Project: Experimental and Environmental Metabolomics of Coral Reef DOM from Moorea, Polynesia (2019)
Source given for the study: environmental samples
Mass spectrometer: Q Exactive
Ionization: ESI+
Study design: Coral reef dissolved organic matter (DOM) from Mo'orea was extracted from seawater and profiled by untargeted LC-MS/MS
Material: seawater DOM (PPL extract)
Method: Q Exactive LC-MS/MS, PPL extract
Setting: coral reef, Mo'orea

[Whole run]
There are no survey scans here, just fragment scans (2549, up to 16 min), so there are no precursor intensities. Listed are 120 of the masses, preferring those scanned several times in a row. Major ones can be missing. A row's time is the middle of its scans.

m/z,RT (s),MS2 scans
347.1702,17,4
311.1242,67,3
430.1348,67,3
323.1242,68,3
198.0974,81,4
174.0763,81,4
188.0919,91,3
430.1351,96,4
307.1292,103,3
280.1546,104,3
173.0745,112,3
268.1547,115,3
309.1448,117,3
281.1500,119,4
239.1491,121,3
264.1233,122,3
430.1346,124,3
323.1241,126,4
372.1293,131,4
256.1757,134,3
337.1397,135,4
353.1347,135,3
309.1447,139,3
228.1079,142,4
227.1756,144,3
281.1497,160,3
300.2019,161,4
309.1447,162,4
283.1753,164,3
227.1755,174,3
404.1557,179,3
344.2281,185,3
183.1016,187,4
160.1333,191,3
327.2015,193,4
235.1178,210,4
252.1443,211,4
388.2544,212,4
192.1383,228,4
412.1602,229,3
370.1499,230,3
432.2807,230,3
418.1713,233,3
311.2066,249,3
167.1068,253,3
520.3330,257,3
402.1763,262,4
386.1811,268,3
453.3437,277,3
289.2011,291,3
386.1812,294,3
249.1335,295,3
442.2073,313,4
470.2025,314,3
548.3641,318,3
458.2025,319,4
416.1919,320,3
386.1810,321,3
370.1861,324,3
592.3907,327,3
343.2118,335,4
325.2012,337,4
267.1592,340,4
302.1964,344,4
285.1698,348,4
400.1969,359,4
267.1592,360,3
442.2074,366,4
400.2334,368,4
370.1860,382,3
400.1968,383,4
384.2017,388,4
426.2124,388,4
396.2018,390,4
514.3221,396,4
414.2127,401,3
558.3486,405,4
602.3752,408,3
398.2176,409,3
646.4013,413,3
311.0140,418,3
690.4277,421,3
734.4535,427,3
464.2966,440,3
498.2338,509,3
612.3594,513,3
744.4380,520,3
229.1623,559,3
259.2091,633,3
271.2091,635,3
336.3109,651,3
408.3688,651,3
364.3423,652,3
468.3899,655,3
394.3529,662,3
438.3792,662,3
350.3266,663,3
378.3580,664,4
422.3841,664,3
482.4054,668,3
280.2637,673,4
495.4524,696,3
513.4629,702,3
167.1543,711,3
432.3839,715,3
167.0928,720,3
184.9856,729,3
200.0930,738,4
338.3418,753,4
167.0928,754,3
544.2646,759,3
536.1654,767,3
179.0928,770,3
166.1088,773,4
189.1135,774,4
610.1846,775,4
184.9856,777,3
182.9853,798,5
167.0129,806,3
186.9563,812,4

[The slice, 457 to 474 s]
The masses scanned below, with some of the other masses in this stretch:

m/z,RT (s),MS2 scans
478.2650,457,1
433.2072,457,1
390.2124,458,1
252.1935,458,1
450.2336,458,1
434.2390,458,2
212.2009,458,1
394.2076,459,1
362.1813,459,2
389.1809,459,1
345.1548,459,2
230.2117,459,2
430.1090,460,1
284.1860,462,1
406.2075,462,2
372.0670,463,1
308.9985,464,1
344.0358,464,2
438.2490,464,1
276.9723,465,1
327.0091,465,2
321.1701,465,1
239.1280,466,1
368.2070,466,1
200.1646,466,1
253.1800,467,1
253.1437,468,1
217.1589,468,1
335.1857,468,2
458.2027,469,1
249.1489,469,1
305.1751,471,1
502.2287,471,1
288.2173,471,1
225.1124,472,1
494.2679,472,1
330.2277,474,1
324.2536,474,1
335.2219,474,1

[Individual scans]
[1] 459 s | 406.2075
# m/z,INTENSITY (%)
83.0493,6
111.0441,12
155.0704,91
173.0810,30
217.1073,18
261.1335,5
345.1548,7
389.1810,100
[M+NH4]+ of C18H28O9; best candidate, uncertain: 1,4,7,14,17-pentaoxacyclotricosane-8,13,18,23-tetrone, O=C1CCCCC(=O)OCCOC(=O)CCCCC(=O)OCCOCCO1.
Assigned peaks: 389.1810: C18H29O9+ | 345.1548: C16H25O8+ | 261.1335: C12H21O6+ | 217.1073: C10H17O5+ | 173.0810: C8H13O4+ | 155.0704: C8H11O3+ | 111.0441: C6H7O2+ | 83.0493: C5H7O+
Possible structures for C18H28O9 [M+NH4]+ (probability): 1,4,7,14,17-pentaoxacyclotricosane-8,13,18,23-tetrone, O=C1CCCCC(=O)OCCOC(=O)CCCCC(=O)OCCOCCO1: 64% | something else: 36%

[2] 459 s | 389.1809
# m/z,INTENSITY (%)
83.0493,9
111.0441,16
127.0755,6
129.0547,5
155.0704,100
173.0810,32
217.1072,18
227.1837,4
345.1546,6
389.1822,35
Elutes with scan 1, and together they fit one molecule, C18H28O9, as [M+NH4]+ there and [M+H]+ here. Tentatively 1,4,7,14,17-pentaoxacyclotricosane-8,13,18,23-tetrone, O=C1CCCCC(=O)OCCOC(=O)CCCCC(=O)OCCOCCO1 or a related isomer (C18H28O9, [M+H]+).
Assigned peaks: 389.1822: C18H29O9+ precursor | 345.1546: C16H25O8+ | 217.1072: C10H17O5+ | 173.0810: C8H13O4+ | 155.0704: C8H11O3+ | 129.0547: C6H9O3+ | 127.0755: C7H11O2+ | 111.0441: C6H7O2+ | 83.0493: C5H7O+
Possible structures (probability): 1,4,7,14,17-pentaoxacyclotricosane-8,13,18,23-tetrone, O=C1CCCCC(=O)OCCOC(=O)CCCCC(=O)OCCOCCO1 as [M+H]+: 11% | O=C(CCCCC(=O)OCCOC(=O)CCCCC(=O)OCCO)OCCO as [M+H-H2O]+: 5% | O=C(O)CCCCC(=O)OCCOCCOCCOC(=O)CCCCC(=O)O as [M+H-H2O]+: 4% | something else: 80%

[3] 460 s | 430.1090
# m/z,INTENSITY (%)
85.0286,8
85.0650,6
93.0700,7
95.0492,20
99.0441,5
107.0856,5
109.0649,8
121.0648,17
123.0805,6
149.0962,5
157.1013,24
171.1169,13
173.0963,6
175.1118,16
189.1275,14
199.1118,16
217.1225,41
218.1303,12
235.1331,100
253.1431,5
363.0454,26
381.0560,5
Low-mass fragments fit 171.1169 C13H15+, 157.1013 C12H13+, 149.0962 C10H13O+, 123.0805 C8H11O+, 121.0648 C8H9O+, 109.0649 C7H9O+, 99.0441 C5H7O2+, 95.0492 C6H7O+, 93.0700 C7H9+, 85.0650 C5H9O+, 85.0286 C4H5O2+. Ranked ion formulas (unconfirmed): C16H20N3O11+ 0.47. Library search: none.

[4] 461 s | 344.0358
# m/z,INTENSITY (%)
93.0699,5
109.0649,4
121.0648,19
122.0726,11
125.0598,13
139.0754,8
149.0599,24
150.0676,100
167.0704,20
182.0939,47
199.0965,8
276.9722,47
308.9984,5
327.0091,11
Losses from the precursor: NH3 to 327.0091. Low-mass fragments fit 125.0598 C7H9O2+, 121.0648 C8H9O+, 93.0699 C7H9+. Ranked ion formulas (unconfirmed): C14H15ClNO5S+ 0.44. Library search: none.

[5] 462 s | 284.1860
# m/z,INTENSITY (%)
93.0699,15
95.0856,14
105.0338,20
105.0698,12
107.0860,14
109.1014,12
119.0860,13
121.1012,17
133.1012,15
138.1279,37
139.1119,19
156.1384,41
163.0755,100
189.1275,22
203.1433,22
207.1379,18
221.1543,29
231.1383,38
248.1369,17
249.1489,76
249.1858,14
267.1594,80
The ion is C15H26NO4+.
Assigned peaks: 267.1594: C15H23O4+ | 249.1489: C15H21O3+ | 231.1383: C15H19O2+ | 221.1543: C14H21O2+ | 207.1379: C13H19O2+ | 203.1433: C14H19O+ | 189.1275: C13H17O+ | 156.1384: C9H18NO+ | 139.1119: C9H15O+ | 133.1012: C10H13+ | 121.1012: C9H13+ | 119.0860: C9H11+ | 109.1014: C8H13+ | 107.0860: C8H11+ | 105.0698: C8H9+ | 105.0338: C7H5O+ | 95.0856: C7H11+ | 93.0699: C7H9+

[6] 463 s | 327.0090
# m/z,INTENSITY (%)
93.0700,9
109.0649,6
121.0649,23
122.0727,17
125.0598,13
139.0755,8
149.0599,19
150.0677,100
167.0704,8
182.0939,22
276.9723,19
Low-mass fragments fit 125.0598 C7H9O2+, 121.0649 C8H9O+, 109.0649 C7H9O+, 93.0700 C7H9+. Ranked ion formulas (unconfirmed): C14H12ClO5S+ 0.11. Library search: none.

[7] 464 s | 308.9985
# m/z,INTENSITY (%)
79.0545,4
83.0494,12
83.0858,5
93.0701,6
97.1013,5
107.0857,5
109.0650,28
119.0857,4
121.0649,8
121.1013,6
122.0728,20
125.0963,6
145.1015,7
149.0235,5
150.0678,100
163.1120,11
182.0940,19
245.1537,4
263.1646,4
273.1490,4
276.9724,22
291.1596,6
Losses from the precursor: CH4O to 276.9724. Low-mass fragments fit 107.0857 C8H11+, 97.1013 C7H13+, 93.0701 C7H9+, 83.0858 C6H11+, 83.0494 C5H7O+. Ranked ion formulas (unconfirmed): C14H10ClO4S+ 0.11. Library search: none.

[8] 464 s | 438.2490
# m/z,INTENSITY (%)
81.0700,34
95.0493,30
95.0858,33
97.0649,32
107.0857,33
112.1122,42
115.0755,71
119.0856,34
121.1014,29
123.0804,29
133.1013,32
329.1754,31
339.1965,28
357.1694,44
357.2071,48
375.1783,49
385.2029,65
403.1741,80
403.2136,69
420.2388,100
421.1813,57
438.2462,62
Losses from the precursor: H2O to 420.2388. Low-mass fragments fit 133.1013 C10H13+, 123.0804 C8H11O+, 121.1014 C9H13+, 119.0856 C9H11+, 115.0755 C6H11O2+, 112.1122 C7H14N+, 107.0857 C8H11+, 97.0649 C6H9O+, 95.0858 C7H11+, 95.0493 C6H7O+, 81.0700 C6H9+. Formula: undetermined. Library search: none.

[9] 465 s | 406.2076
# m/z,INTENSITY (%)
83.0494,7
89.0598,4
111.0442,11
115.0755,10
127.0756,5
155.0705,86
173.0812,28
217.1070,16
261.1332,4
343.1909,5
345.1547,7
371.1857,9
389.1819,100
[M+NH4]+ of C18H28O9; best candidate, uncertain: 1,4,7,14,17-pentaoxacyclotricosane-8,13,18,23-tetrone, O=C1CCCCC(=O)OCCOC(=O)CCCCC(=O)OCCOCCO1. Class: Carboxylic acids and derivatives.
Assigned peaks: 389.1819: C18H29O9+ | 345.1547: C16H25O8+ | 261.1332: C12H21O6+ | 217.1070: C10H17O5+ | 173.0812: C8H13O4+ | 155.0705: C8H11O3+ | 127.0756: C7H11O2+ | 115.0755: C6H11O2+ | 111.0442: C6H7O2+ | 89.0598: C4H9O2+ | 83.0494: C5H7O+
Possible structures for C18H28O9 [M+NH4]+ (probability): 1,4,7,14,17-pentaoxacyclotricosane-8,13,18,23-tetrone, O=C1CCCCC(=O)OCCOC(=O)CCCCC(=O)OCCOCCO1: 61% | something else: 39%

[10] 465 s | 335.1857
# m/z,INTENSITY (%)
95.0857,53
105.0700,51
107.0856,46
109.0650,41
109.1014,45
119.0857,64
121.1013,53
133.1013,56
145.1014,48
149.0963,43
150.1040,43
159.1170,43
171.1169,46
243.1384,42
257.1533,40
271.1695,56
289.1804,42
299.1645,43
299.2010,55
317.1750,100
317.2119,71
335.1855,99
The ion is C19H27O5+.
Assigned peaks: 335.1855: C19H27O5+ precursor | 317.1750: C19H25O4+ | 299.1645: C19H23O3+ | 289.1804: C18H25O3+ | 271.1695: C18H23O2+ | 257.1533: C17H21O2+ | 243.1384: C16H19O2+ | 171.1169: C13H15+ | 159.1170: C12H15+ | 150.1040: C10H14O+• | 149.0963: C10H13O+ | 145.1014: C11H13+ | 133.1013: C10H13+ | 121.1013: C9H13+ | 119.0857: C9H11+ | 109.1014: C8H13+ | 109.0650: C7H9O+ | 107.0856: C8H11+ | 105.0700: C8H9+ | 95.0857: C7H11+

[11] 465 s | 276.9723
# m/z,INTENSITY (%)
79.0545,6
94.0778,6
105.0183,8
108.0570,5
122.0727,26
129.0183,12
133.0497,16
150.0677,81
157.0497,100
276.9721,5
Formula: undetermined. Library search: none.

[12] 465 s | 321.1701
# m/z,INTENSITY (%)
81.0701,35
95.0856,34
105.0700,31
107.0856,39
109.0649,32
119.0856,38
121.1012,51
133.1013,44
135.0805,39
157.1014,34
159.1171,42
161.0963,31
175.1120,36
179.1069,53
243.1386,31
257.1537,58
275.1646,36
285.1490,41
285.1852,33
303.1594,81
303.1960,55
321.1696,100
Ion C18H25O5+, likely [M+H]+ of C18H24O5; structure open.
Assigned peaks: 321.1696: C18H25O5+ precursor | 303.1594: C18H23O4+ | 285.1490: C18H21O3+ | 275.1646: C17H23O3+ | 257.1537: C17H21O2+ | 243.1386: C16H19O2+ | 179.1069: C11H15O2+ | 175.1120: C12H15O+ | 161.0963: C11H13O+ | 159.1171: C12H15+ | 157.1014: C12H13+ | 135.0805: C9H11O+ | 133.1013: C10H13+ | 121.1012: C9H13+ | 119.0856: C9H11+ | 109.0649: C7H9O+ | 107.0856: C8H11+ | 105.0700: C8H9+ | 95.0856: C7H11+ | 81.0701: C6H9+

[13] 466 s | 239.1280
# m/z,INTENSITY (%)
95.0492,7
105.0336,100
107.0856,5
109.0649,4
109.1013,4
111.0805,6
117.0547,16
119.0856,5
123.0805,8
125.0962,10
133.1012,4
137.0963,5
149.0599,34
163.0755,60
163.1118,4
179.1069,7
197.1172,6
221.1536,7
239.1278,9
Ion C13H19O4+, likely [M+H]+ of C13H18O4; structure open. Class: Benzene and substituted derivatives.
Assigned peaks: 239.1278: C13H19O4+ precursor | 197.1172: C11H17O3+ | 179.1069: C11H15O2+ | 163.1118: C11H15O+ | 163.0755: C10H11O2+ | 149.0599: C9H9O2+ | 137.0963: C9H13O+ | 133.1012: C10H13+ | 125.0962: C8H13O+ | 123.0805: C8H11O+ | 119.0856: C9H11+ | 117.0547: C5H9O3+ | 111.0805: C7H11O+ | 109.1013: C8H13+ | 109.0649: C7H9O+ | 107.0856: C8H11+ | 105.0336: C7H5O+ | 95.0492: C6H7O+

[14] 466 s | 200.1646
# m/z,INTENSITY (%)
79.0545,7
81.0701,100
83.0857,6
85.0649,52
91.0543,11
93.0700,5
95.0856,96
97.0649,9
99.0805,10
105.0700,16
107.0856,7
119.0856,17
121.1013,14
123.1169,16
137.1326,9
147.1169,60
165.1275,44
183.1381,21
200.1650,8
The ion is C11H22NO2+.
Assigned peaks: 200.1650: C11H22NO2+ precursor | 183.1381: C11H19O2+ | 165.1275: C11H17O+ | 147.1169: C11H15+ | 137.1326: C10H17+ | 123.1169: C9H15+ | 121.1013: C9H13+ | 119.0856: C9H11+ | 107.0856: C8H11+ | 105.0700: C8H9+ | 99.0805: C6H11O+ | 97.0649: C6H9O+ | 95.0856: C7H11+ | 93.0700: C7H9+ | 91.0543: C7H7+ | 85.0649: C5H9O+ | 83.0857: C6H11+ | 81.0701: C6H9+ | 79.0545: C6H7+

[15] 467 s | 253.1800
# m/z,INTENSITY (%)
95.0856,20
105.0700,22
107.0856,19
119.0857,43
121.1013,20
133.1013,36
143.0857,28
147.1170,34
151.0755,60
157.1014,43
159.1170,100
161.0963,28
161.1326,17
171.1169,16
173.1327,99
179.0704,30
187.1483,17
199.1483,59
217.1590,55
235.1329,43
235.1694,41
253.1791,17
Ion C15H25O3+, likely [M+H]+ of C15H24O3; structure open.
Assigned peaks: 253.1791: C15H25O3+ precursor | 235.1694: C15H23O2+ | 217.1590: C15H21O+ | 199.1483: C15H19+ | 187.1483: C14H19+ | 173.1327: C13H17+ | 171.1169: C13H15+ | 161.1326: C12H17+ | 159.1170: C12H15+ | 157.1014: C12H13+ | 151.0755: C9H11O2+ | 147.1170: C11H15+ | 133.1013: C10H13+ | 121.1013: C9H13+ | 119.0857: C9H11+ | 107.0856: C8H11+ | 105.0700: C8H9+ | 95.0856: C7H11+

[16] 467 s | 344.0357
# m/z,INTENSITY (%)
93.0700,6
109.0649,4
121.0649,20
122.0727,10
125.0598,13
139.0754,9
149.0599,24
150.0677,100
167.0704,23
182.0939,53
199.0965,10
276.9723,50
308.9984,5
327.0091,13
Losses from the precursor: NH3 to 327.0091. Low-mass fragments fit 125.0598 C7H9O2+, 121.0649 C8H9O+, 93.0700 C7H9+. Ranked ion formulas (unconfirmed): C14H15ClNO5S+ 0.43. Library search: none.

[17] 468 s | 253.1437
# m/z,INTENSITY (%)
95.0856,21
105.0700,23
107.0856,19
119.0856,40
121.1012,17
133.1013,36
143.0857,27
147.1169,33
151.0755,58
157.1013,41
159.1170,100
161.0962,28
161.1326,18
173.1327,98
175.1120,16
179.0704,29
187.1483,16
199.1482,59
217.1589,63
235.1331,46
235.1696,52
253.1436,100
Ion C14H21O4+, likely [M+H]+ of C14H20O4; structure open.
Assigned peaks: 253.1436: C14H21O4+ precursor | 235.1331: C14H19O3+ | 179.0704: C10H11O3+ | 175.1120: C12H15O+ | 173.1327: C13H17+ | 161.1326: C12H17+ | 161.0962: C11H13O+ | 159.1170: C12H15+ | 157.1013: C12H13+ | 151.0755: C9H11O2+ | 147.1169: C11H15+ | 143.0857: C11H11+ | 133.1013: C10H13+ | 121.1012: C9H13+ | 119.0856: C9H11+ | 107.0856: C8H11+ | 105.0700: C8H9+ | 95.0856: C7H11+

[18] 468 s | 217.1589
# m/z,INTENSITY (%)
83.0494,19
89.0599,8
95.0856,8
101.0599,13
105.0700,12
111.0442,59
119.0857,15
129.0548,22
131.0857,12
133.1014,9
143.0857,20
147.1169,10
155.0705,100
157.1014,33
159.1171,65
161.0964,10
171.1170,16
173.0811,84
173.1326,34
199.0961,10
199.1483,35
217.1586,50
Appears at about the same time as scan 15, and together they fit one molecule, C15H24O3, as [M+H]+ there and [M+H-2H2O]+ here. The ion is then C15H21O+.

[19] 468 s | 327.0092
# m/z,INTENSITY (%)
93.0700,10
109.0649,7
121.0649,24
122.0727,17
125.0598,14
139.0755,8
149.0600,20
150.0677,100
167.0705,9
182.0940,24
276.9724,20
Low-mass fragments fit 125.0598 C7H9O2+, 121.0649 C8H9O+, 109.0649 C7H9O+, 93.0700 C7H9+. Ranked ion formulas (unconfirmed): C11H12BrN4O3+ 0.19; C14H12ClO5S+ 0.12. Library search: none.

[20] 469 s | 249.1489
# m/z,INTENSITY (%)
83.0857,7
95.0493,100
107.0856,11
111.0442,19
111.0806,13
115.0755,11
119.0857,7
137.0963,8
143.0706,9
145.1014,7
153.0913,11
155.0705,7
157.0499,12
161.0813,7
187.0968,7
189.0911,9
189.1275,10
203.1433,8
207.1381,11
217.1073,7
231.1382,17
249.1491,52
The ion is C15H21O3+.
Assigned peaks: 249.1491: C15H21O3+ precursor | 231.1382: C15H19O2+ | 207.1381: C13H19O2+ | 203.1433: C14H19O+ | 189.1275: C13H17O+ | 189.0911: C12H13O2+ | 155.0705: C8H11O3+ | 153.0913: C9H13O2+ | 145.1014: C11H13+ | 143.0706: C7H11O3+ | 137.0963: C9H13O+ | 119.0857: C9H11+ | 115.0755: C6H11O2+ | 111.0806: C7H11O+ | 111.0442: C6H7O2+ | 107.0856: C8H11+ | 95.0493: C6H7O+ | 83.0857: C6H11+

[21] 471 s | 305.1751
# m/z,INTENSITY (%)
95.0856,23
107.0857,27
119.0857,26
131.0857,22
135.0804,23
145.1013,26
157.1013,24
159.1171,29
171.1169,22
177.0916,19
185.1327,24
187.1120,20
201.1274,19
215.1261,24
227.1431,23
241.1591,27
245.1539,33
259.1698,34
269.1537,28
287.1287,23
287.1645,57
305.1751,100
The ion is C18H25O4+.
Assigned peaks: 305.1751: C18H25O4+ precursor | 287.1645: C18H23O3+ | 269.1537: C18H21O2+ | 259.1698: C17H23O2+ | 245.1539: C16H21O2+ | 241.1591: C17H21O+ | 227.1431: C16H19O+ | 201.1274: C14H17O+ | 187.1120: C13H15O+ | 185.1327: C14H17+ | 177.0916: C11H13O2+ | 171.1169: C13H15+ | 159.1171: C12H15+ | 157.1013: C12H13+ | 145.1013: C11H13+ | 135.0804: C9H11O+ | 131.0857: C10H11+ | 119.0857: C9H11+ | 107.0857: C8H11+ | 95.0856: C7H11+

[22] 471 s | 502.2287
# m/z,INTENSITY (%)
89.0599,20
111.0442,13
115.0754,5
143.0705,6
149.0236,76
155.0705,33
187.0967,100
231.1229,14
Ion C23H36NO11+, likely [M+NH4]+ of C23H32O11; structure open.
Assigned peaks: 231.1229: C11H19O5+ | 187.0967: C9H15O4+ | 155.0705: C8H11O3+ | 149.0236: C8H5O3+ | 143.0705: C7H11O3+ | 115.0754: C6H11O2+ | 111.0442: C6H7O2+ | 89.0599: C4H9O2+

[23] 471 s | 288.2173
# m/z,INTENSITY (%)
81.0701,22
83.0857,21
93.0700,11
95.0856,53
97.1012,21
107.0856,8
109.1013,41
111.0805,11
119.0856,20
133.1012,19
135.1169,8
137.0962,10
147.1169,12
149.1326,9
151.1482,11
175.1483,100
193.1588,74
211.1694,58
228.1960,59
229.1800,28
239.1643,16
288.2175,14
The ion is C15H30NO4+.
Assigned peaks: 288.2175: C15H30NO4+ precursor | 239.1643: C14H23O3+ | 229.1800: C13H25O3+ | 228.1960: C13H26NO2+ | 211.1694: C13H23O2+ | 193.1588: C13H21O+ | 175.1483: C13H19+ | 151.1482: C11H19+ | 149.1326: C11H17+ | 147.1169: C11H15+ | 137.0962: C9H13O+ | 135.1169: C10H15+ | 133.1012: C10H13+ | 119.0856: C9H11+ | 111.0805: C7H11O+ | 109.1013: C8H13+ | 107.0856: C8H11+ | 97.1012: C7H13+ | 95.0856: C7H11+ | 93.0700: C7H9+ | 83.0857: C6H11+ | 81.0701: C6H9+

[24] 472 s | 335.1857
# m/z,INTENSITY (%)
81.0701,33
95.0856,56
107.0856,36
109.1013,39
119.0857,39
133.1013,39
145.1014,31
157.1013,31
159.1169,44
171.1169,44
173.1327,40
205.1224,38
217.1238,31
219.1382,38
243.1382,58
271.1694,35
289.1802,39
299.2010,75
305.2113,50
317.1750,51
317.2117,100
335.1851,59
The ion is C19H27O5+.
Assigned peaks: 335.1851: C19H27O5+ precursor | 317.1750: C19H25O4+ | 289.1802: C18H25O3+ | 271.1694: C18H23O2+ | 243.1382: C16H19O2+ | 219.1382: C14H19O2+ | 205.1224: C13H17O2+ | 173.1327: C13H17+ | 171.1169: C13H15+ | 159.1169: C12H15+ | 157.1013: C12H13+ | 145.1014: C11H13+ | 133.1013: C10H13+ | 119.0857: C9H11+ | 109.1013: C8H13+ | 107.0856: C8H11+ | 95.0856: C7H11+ | 81.0701: C6H9+

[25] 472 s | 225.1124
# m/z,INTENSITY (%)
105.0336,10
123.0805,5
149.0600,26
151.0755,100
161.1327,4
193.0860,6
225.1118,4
Ion C12H17O4+, likely [M+H]+ of C12H16O4; structure open.
Assigned peaks: 225.1118: C12H17O4+ precursor | 193.0860: C11H13O3+ | 151.0755: C9H11O2+ | 149.0600: C9H9O2+ | 123.0805: C8H11O+ | 105.0336: C7H5O+

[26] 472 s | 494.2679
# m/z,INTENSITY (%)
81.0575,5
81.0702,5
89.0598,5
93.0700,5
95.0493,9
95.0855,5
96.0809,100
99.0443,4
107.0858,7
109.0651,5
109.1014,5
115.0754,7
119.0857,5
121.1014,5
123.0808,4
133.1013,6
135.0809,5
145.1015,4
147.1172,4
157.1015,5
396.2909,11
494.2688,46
Losses from the precursor: H3PO4 to 396.2909. Ranked ion formulas (unconfirmed): C26H41NO6P+ 0.57; C33H36NO3+ 0.26. Top candidate: [M+H]+ of C26H40NO6P. If C26H41NO6P+: peaks explained: 396.2909 C26H38NO2+, 157.1015 C12H13+, 147.1172 C11H15+, 145.1015 C11H13+, 135.0809 C9H11O+, 133.1013 C10H13+, 123.0808 C8H11O+, 121.1014 C9H13+, 119.0857 C9H11+, 115.0754 C6H11O2+, 109.1014 C8H13+, 109.0651 C7H9O+, 107.0858 C8H11+, 99.0443 C5H7O2+, 96.0809 C6H10N+, 95.0855 C7H11+, 95.0493 C6H7O+, 93.0700 C7H9+, 81.0702 C6H9+. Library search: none.

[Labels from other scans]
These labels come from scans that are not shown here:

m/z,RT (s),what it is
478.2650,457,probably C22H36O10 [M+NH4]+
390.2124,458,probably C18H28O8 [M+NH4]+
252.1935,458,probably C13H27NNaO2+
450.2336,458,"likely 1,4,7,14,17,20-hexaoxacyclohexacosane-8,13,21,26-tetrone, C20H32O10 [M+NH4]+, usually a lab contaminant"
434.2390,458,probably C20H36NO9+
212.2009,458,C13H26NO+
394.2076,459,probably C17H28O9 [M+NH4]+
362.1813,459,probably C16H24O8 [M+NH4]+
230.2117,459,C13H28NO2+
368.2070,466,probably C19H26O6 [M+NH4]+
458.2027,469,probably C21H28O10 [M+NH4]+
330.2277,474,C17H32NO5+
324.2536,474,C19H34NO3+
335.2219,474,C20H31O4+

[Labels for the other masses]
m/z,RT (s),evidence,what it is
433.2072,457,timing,"probably [M+H]+ of the molecule that gives 450.2336 (C20H32O10), usually a lab contaminant"
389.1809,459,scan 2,"tentatively 1,4,7,14,17-pentaoxacyclotricosane-8,13,18,23-tetrone or an isomer, C18H28O9 [M+H]+, usually a lab contaminant"
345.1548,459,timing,probably [M+H]+ of the molecule that gives 362.1813 (C16H24O8)
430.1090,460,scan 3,no label
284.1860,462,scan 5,C15H26NO4+
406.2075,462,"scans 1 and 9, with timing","probably [M+NH4]+ of the molecule that gives 389.1809 (C18H28O9), usually a lab contaminant"
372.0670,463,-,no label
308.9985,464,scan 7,no label
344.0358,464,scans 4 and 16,no label
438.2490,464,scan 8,no label
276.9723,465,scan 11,no label
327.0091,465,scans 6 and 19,no label
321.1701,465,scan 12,probably C18H24O5 [M+H]+
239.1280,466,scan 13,probably C13H18O4 [M+H]+
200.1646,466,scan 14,C11H22NO2+
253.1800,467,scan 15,probably C15H24O3 [M+H]+
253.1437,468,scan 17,probably C14H20O4 [M+H]+
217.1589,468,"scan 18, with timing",probably [M+H-2H2O]+ of the molecule that gives 253.1800 (C15H24O3)
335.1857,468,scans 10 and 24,C19H27O5+
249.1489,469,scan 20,C15H21O3+
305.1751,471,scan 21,C18H25O4+
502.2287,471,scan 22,probably C23H32O11 [M+NH4]+
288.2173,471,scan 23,C15H30NO4+
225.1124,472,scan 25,probably C12H16O4 [M+H]+
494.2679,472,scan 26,no label

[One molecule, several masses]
- At 458 s, 2 masses probably come from one molecule, likely 1,4,7,14,17,20-hexaoxacyclohexacosane-8,13,21,26-tetrone (C20H32O10), usually a lab contaminant: 450.2336 [M+NH4]+ and 433.2072 [M+H]+.
- At 459 s, 2 masses probably come from one molecule, C16H24O8: 362.1813 [M+NH4]+ and 345.1548 [M+H]+.
- At 459 s, 2 masses probably come from one molecule, tentatively 1,4,7,14,17-pentaoxacyclotricosane-8,13,18,23-tetrone or an isomer (C18H28O9), usually a lab contaminant: 389.1809 [M+H]+ and 406.2075 [M+NH4]+.
- At 467 s, 2 masses probably come from one molecule, C15H24O3: 253.1800 [M+H]+ and 217.1589 [M+H-2H2O]+.